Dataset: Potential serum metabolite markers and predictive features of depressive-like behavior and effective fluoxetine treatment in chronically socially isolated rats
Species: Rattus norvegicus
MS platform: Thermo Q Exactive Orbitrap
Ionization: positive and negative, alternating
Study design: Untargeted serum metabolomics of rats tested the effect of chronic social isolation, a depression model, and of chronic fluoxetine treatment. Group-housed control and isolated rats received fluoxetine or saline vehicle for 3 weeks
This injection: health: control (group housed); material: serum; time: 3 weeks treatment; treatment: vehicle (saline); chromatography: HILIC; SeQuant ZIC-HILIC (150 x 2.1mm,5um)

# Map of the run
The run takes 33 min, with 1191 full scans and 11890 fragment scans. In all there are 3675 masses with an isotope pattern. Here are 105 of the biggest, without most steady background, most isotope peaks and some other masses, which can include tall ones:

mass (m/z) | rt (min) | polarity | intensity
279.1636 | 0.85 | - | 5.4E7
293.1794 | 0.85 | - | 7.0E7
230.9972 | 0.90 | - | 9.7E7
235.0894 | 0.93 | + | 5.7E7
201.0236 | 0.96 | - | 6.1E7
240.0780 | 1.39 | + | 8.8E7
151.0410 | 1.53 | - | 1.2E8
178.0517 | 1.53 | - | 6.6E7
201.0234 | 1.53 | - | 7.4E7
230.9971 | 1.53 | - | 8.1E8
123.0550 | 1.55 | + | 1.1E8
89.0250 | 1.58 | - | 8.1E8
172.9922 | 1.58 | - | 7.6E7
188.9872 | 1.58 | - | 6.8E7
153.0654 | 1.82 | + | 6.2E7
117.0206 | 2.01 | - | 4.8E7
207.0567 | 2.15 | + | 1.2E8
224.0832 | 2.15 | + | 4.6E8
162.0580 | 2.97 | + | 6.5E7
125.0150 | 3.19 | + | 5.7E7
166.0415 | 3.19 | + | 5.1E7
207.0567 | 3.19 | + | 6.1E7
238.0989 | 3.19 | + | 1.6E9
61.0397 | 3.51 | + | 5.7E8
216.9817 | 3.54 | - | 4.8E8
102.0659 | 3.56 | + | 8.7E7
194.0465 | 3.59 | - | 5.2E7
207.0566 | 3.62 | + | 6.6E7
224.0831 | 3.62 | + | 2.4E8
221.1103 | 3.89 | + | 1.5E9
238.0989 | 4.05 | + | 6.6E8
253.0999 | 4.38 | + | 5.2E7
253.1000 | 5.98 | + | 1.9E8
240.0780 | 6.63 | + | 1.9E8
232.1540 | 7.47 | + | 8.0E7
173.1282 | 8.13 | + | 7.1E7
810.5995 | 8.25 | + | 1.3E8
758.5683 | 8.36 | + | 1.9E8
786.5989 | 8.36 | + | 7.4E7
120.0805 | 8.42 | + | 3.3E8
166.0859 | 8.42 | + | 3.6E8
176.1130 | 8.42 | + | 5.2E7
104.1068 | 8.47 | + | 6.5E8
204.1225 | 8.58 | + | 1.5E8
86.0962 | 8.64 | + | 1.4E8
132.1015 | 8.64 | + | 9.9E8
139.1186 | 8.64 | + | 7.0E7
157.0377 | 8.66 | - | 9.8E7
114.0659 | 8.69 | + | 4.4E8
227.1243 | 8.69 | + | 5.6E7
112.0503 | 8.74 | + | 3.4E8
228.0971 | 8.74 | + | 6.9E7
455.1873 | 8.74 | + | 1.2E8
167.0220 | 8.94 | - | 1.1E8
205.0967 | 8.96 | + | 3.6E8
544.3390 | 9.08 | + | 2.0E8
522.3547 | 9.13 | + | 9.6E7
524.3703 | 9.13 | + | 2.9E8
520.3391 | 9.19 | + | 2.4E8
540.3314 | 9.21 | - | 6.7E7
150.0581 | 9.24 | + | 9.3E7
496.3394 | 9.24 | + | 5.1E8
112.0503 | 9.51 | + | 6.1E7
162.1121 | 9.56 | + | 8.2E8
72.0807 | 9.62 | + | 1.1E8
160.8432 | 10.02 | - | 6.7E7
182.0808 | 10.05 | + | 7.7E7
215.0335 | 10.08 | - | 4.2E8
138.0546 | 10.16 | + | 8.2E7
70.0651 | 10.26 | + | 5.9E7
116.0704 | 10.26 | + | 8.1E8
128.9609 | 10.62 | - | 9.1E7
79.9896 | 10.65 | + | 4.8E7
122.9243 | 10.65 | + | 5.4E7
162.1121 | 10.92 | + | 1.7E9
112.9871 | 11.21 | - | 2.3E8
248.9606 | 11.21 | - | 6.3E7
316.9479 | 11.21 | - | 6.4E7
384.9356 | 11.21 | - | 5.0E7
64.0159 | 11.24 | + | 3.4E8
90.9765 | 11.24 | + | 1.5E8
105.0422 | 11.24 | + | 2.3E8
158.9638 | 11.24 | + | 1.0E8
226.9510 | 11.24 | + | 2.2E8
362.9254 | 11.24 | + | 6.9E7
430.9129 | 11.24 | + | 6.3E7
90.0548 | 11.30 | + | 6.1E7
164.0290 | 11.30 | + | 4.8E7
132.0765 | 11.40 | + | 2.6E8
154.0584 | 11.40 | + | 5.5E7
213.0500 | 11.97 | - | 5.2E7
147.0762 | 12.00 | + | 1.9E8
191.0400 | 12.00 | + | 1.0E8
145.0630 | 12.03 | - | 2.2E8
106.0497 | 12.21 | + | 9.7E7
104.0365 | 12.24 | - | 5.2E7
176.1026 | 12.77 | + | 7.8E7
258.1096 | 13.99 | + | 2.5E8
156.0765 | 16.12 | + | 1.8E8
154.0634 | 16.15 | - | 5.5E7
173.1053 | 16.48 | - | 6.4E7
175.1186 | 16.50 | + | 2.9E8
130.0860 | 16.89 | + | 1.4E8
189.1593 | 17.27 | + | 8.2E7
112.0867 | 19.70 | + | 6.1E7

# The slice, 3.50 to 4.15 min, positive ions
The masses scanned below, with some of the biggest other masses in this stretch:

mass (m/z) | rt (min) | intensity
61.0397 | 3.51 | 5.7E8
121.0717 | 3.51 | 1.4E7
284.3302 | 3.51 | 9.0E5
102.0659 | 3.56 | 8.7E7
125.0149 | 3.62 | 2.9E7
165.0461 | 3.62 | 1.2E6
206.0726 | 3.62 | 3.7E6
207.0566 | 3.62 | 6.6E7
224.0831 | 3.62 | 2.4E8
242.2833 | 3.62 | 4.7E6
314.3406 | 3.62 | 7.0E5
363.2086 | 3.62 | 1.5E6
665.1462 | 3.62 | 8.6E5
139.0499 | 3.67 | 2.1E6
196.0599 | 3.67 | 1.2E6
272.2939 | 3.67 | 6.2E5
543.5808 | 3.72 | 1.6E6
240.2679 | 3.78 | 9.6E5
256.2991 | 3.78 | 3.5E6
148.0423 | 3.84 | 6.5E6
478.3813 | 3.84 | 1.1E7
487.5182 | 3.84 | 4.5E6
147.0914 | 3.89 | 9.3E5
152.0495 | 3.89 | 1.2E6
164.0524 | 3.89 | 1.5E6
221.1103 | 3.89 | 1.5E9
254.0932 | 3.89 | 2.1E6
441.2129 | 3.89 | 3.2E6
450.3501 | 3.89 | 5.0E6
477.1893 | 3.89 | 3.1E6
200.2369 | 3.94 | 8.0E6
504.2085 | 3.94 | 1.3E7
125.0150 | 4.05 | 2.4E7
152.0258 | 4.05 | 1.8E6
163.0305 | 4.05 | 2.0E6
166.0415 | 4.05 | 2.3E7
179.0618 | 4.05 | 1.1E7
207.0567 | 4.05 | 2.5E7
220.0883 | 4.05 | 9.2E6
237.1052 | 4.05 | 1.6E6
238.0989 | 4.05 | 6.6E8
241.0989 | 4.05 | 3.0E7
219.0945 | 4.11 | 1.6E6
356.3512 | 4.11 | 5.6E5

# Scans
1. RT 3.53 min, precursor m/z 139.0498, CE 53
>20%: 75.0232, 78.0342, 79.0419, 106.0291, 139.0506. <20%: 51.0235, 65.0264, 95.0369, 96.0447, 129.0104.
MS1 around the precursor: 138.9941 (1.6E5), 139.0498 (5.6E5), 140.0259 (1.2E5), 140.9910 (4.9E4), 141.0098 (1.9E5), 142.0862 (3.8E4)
Composition C6H7N2O2+; not identified further. Likely class: Pyridines and derivatives.
Peak formulas, by exact mass:
- 139.0506 C6H7N2O2+ (precursor)
- 96.0447 C5H6NO+ loss of HNCO
- 95.0369 C5H5NO+•
- 79.0419 C5H5N+•
- 78.0342 C5H4N+ loss of CH3NO2
- 65.0264 C4H3N+•
- 51.0235 C4H3+ loss of C2H4N2O2

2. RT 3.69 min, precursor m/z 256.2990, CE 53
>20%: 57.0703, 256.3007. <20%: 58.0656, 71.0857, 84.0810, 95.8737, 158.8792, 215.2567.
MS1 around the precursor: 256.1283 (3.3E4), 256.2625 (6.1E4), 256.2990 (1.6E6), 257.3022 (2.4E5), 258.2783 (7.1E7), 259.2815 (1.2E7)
Composition C17H38N+; not identified further. Likely class: Organonitrogen compounds.
Peak formulas, by exact mass:
- 256.3007 C17H38N+ (precursor)
- 71.0857 C5H11+
- 58.0656 C3H8N+
- 57.0703 C4H9+

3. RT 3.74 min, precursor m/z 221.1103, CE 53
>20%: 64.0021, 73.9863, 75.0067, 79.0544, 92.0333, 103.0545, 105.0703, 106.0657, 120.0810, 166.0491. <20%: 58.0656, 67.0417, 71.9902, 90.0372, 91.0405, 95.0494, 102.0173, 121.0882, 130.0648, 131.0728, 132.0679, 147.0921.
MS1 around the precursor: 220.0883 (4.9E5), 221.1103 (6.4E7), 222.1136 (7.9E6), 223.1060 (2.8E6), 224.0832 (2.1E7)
Composition C12H17N2S+; not identified further. Much of the strong signal is not assigned to this ion.

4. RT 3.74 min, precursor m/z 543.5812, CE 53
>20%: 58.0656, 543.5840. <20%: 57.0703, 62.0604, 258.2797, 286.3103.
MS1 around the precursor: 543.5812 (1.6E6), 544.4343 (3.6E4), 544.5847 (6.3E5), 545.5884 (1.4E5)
Unknown.

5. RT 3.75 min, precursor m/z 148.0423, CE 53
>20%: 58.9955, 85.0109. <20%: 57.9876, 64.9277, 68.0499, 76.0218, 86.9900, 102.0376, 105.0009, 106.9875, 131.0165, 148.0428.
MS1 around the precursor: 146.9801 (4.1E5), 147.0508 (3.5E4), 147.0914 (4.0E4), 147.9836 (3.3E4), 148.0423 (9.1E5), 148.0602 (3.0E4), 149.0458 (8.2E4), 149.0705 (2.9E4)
Composition C5H10NO2S+; not identified further. Likely class: Carboxylic acids and derivatives.
Peak formulas, by exact mass:
- 148.0428 C5H10NO2S+ (precursor)
- 131.0165 C5H7O2S+ loss of NH3
- 105.0009 C3H5O2S+ loss of C2H5N
- 102.0376 C4H8NS+ loss of CH2O2
- 86.9900 C3H3OS+ loss of C2H7NO
- 85.0109 C4H5S+ loss of CH5NO2
- 76.0218 C2H6NS+ loss of C3H4O2
- 58.9955 C2H3S+ loss of C3H7NO2

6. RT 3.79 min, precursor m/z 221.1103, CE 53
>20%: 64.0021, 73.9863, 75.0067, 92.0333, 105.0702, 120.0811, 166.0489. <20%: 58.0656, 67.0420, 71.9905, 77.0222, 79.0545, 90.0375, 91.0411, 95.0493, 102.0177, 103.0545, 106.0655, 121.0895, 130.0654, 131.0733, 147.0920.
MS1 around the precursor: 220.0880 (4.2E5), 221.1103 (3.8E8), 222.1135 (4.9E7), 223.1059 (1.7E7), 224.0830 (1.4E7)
Composition C12H17N2S+; not identified further. Possibly formed in the source. Much of the strong signal is not assigned to this ion.

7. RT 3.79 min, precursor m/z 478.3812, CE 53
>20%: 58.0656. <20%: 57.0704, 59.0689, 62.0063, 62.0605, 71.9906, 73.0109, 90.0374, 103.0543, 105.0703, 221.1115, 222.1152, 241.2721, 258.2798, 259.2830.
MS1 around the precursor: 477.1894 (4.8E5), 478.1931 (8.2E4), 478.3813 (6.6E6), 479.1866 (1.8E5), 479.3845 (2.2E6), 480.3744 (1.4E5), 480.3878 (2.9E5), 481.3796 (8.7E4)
Unknown.

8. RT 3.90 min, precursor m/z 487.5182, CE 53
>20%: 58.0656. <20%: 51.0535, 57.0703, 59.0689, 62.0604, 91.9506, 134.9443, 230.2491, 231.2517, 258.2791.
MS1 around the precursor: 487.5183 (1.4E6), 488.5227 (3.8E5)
Unknown.

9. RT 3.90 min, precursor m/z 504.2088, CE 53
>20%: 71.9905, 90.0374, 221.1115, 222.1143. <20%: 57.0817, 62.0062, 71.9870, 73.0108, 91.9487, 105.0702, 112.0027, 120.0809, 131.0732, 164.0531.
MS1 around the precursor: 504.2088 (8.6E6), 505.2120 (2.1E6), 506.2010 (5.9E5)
Not annotated.

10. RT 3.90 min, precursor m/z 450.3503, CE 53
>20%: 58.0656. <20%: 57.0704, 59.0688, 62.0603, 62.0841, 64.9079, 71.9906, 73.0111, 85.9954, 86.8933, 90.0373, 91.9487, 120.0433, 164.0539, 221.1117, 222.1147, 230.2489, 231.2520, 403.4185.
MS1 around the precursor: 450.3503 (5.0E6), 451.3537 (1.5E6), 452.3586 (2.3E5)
Formula candidates: C26H48N3OS+, score 0.14.

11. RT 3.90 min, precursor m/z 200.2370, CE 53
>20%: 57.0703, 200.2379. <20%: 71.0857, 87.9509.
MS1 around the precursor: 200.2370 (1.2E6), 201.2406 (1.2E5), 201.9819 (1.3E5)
Composition C13H30N+; not identified further. Likely class: Organonitrogen compounds.
Peak formulas, by exact mass:
- 200.2379 C13H30N+ (precursor)
- 71.0857 C5H11+
- 57.0703 C4H9+

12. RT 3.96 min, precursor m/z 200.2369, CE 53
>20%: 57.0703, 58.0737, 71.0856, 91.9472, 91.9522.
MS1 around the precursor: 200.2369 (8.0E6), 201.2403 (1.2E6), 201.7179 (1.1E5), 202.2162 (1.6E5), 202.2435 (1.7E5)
Composition C13H30N+; not identified further. Much of the strong signal is not assigned to this ion.

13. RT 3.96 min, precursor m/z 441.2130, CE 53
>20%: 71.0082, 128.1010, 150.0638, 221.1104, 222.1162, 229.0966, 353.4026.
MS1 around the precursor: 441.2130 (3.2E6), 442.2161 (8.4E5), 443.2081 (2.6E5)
Xylazine, Cc1cccc(C)c1NC1=NCCCS1; C12H16N2S, [2M+H]+. No standard was run. Likely class: Benzene and substituted derivatives. Another ion of the same compound would help confirm this.
Peak formulas, by exact mass:
- 222.1162 C15H14N2+•
- 221.1104 C12H17N2S+

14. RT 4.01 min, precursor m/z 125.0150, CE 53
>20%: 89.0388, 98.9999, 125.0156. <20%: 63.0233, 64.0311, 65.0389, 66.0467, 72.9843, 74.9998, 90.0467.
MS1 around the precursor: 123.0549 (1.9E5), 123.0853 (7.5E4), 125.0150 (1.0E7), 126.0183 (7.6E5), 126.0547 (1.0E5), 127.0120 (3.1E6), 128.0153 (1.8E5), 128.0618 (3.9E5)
Composition C7H6Cl+; not identified further.
Peak formulas, by exact mass:
- 125.0156 C7H6Cl+ (precursor)
- 98.9999 C5H4Cl+ loss of C2H2
- 90.0467 C7H6+•
- 89.0388 C7H5+ loss of HCl
- 74.9998 C3H4Cl+ loss of C4H2
- 72.9843 C3H2Cl+ loss of C4H4
- 65.0389 C5H5+ loss of C2HCl
- 63.0233 C5H3+ loss of C2H3Cl

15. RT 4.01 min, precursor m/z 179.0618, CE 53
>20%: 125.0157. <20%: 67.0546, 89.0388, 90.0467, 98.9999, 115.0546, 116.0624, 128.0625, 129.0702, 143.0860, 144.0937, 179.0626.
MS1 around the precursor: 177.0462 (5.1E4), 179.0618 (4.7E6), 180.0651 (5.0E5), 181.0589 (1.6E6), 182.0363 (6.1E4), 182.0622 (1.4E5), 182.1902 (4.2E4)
Composition C11H12Cl+; not identified further. Likely class: Benzene and substituted derivatives.
Peak formulas, by exact mass:
- 179.0626 C11H12Cl+ (precursor)
- 129.0702 C10H9+ loss of CH3Cl
- 125.0157 C7H6Cl+ loss of C4H6
- 115.0546 C9H7+ loss of C2H5Cl
- 98.9999 C5H4Cl+ loss of C6H8
- 89.0388 C7H5+ loss of C4H7Cl

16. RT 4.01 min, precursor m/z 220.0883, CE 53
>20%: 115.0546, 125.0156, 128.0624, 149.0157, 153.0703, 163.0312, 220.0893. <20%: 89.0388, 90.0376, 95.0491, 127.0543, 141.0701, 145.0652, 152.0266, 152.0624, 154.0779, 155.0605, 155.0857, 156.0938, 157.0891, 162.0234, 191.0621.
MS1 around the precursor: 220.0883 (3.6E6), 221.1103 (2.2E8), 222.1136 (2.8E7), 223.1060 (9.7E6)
Composition C13H15ClN+; not identified further. Likely class: Benzene and substituted derivatives.
Peak formulas, by exact mass:
- 220.0893 C13H15ClN+ (precursor)
- 191.0621 C12H12Cl+ loss of CH3N
- 163.0312 C10H8Cl+ loss of C3H7N
- 157.0891 C11H11N+•
- 156.0938 C12H12+•
- 155.0857 C12H11+ loss of CH4ClN
- 154.0779 C12H10+•
- 152.0266 C8H7ClN+ loss of C5H8
- 149.0157 C9H6Cl+ loss of C4H9N
- 141.0701 C11H9+ loss of C2H6ClN
- 128.0624 C10H8+•
- 127.0543 C10H7+ loss of C3H8ClN
- 125.0156 C7H6Cl+ loss of C6H9N
- 115.0546 C9H7+
- 89.0388 C7H5+

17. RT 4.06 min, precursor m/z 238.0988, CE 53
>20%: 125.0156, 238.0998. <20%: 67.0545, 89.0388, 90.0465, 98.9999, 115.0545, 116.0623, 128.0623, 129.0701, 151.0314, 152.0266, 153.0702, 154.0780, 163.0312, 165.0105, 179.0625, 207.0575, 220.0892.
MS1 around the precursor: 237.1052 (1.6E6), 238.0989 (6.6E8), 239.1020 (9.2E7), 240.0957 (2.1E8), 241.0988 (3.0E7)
Level 2: Ketamine | C13H16ClNO | [M+H]+ | CNC1(c2ccccc2Cl)CCCCC1=O. (Benzenoids / Benzene and substituted derivatives).
Peak formulas, by exact mass:
- 238.0998 C13H17ClNO+ (precursor)
- 165.0105 C9H6ClO+ loss of C4H11N
- 163.0312 C10H8Cl+ loss of C3H9NO
- 152.0266 C8H7ClN+ loss of C5H10O
- 151.0314 C9H8Cl+ loss of C4H9NO
- 129.0701 C10H9+
- 128.0623 C10H8+•
- 125.0156 C7H6Cl+ chlorobenzyl
- 115.0545 C9H7+
- 98.9999 C5H4Cl+
- 89.0388 C7H5+
- 67.0545 C5H7+

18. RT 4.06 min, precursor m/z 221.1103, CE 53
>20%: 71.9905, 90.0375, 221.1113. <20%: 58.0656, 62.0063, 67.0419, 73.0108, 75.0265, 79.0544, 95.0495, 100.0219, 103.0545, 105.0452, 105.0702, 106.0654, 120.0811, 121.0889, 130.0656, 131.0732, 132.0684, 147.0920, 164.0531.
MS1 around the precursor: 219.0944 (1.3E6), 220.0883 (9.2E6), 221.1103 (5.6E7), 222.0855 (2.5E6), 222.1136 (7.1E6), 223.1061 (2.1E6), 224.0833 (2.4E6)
Comes out with scan 13, and the two masses fit one molecule, C12H16N2S, as [2M+H]+ there and [M+H]+ here. [M+H]+, C12H16N2S, Cc1cccc(C)c1NC1=NCCCS1, Xylazine [level 2]. Belongs to Benzene and substituted derivatives.
Peak formulas, by exact mass:
- 221.1113 C12H17N2S+ (precursor)
- 164.0531 C9H10NS+ loss of C3H7N
- 147.0920 C9H11N2+ loss of C3H6S
- 130.0656 C9H8N+ loss of C3H9NS
- 121.0889 C8H11N+•
- 120.0811 C8H10N+
- 106.0654 C7H8N+
- 105.0702 C8H9+
- 103.0545 C8H7+
- 100.0219 C4H6NS+
- 90.0375 C3H8NS+
- 75.0265 C3H7S+
- 73.0108 C3H5S+
- 71.9905 C2H2NS+
- 62.0063 CH4NS+
- 58.0656 C3H8N+

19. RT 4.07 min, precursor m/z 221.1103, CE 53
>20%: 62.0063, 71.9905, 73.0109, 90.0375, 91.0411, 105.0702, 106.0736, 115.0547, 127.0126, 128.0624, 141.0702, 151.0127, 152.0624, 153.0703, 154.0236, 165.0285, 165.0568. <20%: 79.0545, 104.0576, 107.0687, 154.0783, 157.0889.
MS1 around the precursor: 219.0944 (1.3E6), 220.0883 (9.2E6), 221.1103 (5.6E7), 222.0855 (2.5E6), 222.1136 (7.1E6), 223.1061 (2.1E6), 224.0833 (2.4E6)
Elutes with scan 13, and together they fit one molecule, C12H16N2S, as [2M+H]+ there and [M+H]+ here. So this ion is probably C12H17N2S+.

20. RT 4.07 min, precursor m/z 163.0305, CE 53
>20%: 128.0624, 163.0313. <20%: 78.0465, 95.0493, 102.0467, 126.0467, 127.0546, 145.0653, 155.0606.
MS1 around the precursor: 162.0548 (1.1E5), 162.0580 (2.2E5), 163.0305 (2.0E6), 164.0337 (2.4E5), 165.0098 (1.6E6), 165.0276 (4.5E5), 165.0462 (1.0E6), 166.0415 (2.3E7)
Composition C10H8Cl+; not identified further. Possibly formed in the source.
Peak formulas, by exact mass:
- 163.0313 C10H8Cl+ (precursor)
- 128.0624 C10H8+•
- 127.0546 C10H7+ loss of HCl

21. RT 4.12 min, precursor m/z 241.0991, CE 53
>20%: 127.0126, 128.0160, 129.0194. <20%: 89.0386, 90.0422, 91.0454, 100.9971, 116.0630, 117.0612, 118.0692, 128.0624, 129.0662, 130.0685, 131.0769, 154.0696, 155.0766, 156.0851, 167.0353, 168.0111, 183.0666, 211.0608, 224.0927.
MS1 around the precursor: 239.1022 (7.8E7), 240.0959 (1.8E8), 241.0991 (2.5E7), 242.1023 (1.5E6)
Ion formula probably C11H15N2O4+. What was isolated is the M+2 isotope of that ion.

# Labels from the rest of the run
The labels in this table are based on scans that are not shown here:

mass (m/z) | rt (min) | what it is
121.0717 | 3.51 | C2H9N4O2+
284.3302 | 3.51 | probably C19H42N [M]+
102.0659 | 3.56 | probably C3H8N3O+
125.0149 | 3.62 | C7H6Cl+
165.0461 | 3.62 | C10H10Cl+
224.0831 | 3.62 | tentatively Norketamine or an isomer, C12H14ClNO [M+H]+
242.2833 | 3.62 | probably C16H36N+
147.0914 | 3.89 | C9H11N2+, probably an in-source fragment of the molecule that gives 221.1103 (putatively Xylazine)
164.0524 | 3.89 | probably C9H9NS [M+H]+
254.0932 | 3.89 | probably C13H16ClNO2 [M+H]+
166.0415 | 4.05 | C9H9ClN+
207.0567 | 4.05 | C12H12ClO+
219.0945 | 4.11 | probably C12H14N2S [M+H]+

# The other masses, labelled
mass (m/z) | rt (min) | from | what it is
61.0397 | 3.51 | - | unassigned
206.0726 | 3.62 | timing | probably [M+H-H2O]+ of the molecule that gives 224.0831 (tentatively Norketamine or an isomer)
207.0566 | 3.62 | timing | probably [M+H-NH3]+ of the molecule that gives 224.0831 (tentatively Norketamine or an isomer)
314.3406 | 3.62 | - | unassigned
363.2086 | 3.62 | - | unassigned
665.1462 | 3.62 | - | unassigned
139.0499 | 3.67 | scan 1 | C6H7N2O2+
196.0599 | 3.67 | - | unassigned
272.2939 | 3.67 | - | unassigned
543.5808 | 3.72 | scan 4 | unassigned
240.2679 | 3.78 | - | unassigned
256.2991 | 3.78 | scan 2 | C17H38N+
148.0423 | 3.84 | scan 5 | C5H10NO2S+
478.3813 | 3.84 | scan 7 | unassigned
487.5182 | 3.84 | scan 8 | unassigned
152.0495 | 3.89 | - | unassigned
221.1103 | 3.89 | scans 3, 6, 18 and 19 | putatively Xylazine, C12H16N2S [M+H]+
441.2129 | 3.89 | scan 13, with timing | probably [2M+H]+ of the molecule that gives 221.1103 (putatively Xylazine)
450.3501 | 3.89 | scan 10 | unassigned
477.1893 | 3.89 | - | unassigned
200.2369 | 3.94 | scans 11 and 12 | C13H30N+
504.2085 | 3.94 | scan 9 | unassigned
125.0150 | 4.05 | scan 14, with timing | C7H6Cl+, probably an in-source fragment of the molecule that gives 238.0989 (putatively Ketamine)
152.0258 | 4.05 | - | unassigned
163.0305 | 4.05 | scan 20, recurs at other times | C10H8Cl+ (perhaps background, or a peak's tail)
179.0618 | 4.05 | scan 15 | C11H12Cl+
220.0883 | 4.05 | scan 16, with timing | probably [M+H-H2O]+ of the molecule that gives 238.0989 (putatively Ketamine)
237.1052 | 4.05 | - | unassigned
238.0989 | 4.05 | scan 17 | putatively Ketamine, C13H16ClNO [M+H]+
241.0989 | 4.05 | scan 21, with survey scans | probably an isotope peak of 238.0989
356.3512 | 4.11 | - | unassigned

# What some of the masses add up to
- At 3.62 min, 3 masses probably come from one molecule, tentatively Norketamine or an isomer (C12H14ClNO): 224.0831 [M+H]+, 206.0726 [M+H-H2O]+ and 207.0566 [M+H-NH3]+.
- At 3.89 min, 3 masses probably come from one molecule, putatively Xylazine (C12H16N2S): 221.1103 [M+H]+, 441.2129 [2M+H]+ and 147.0914 fragment.
- At 4.05 min, 3 masses probably come from one molecule, putatively Ketamine (C13H16ClNO): 238.0989 [M+H]+, 220.0883 [M+H-H2O]+ and 125.0150 fragment.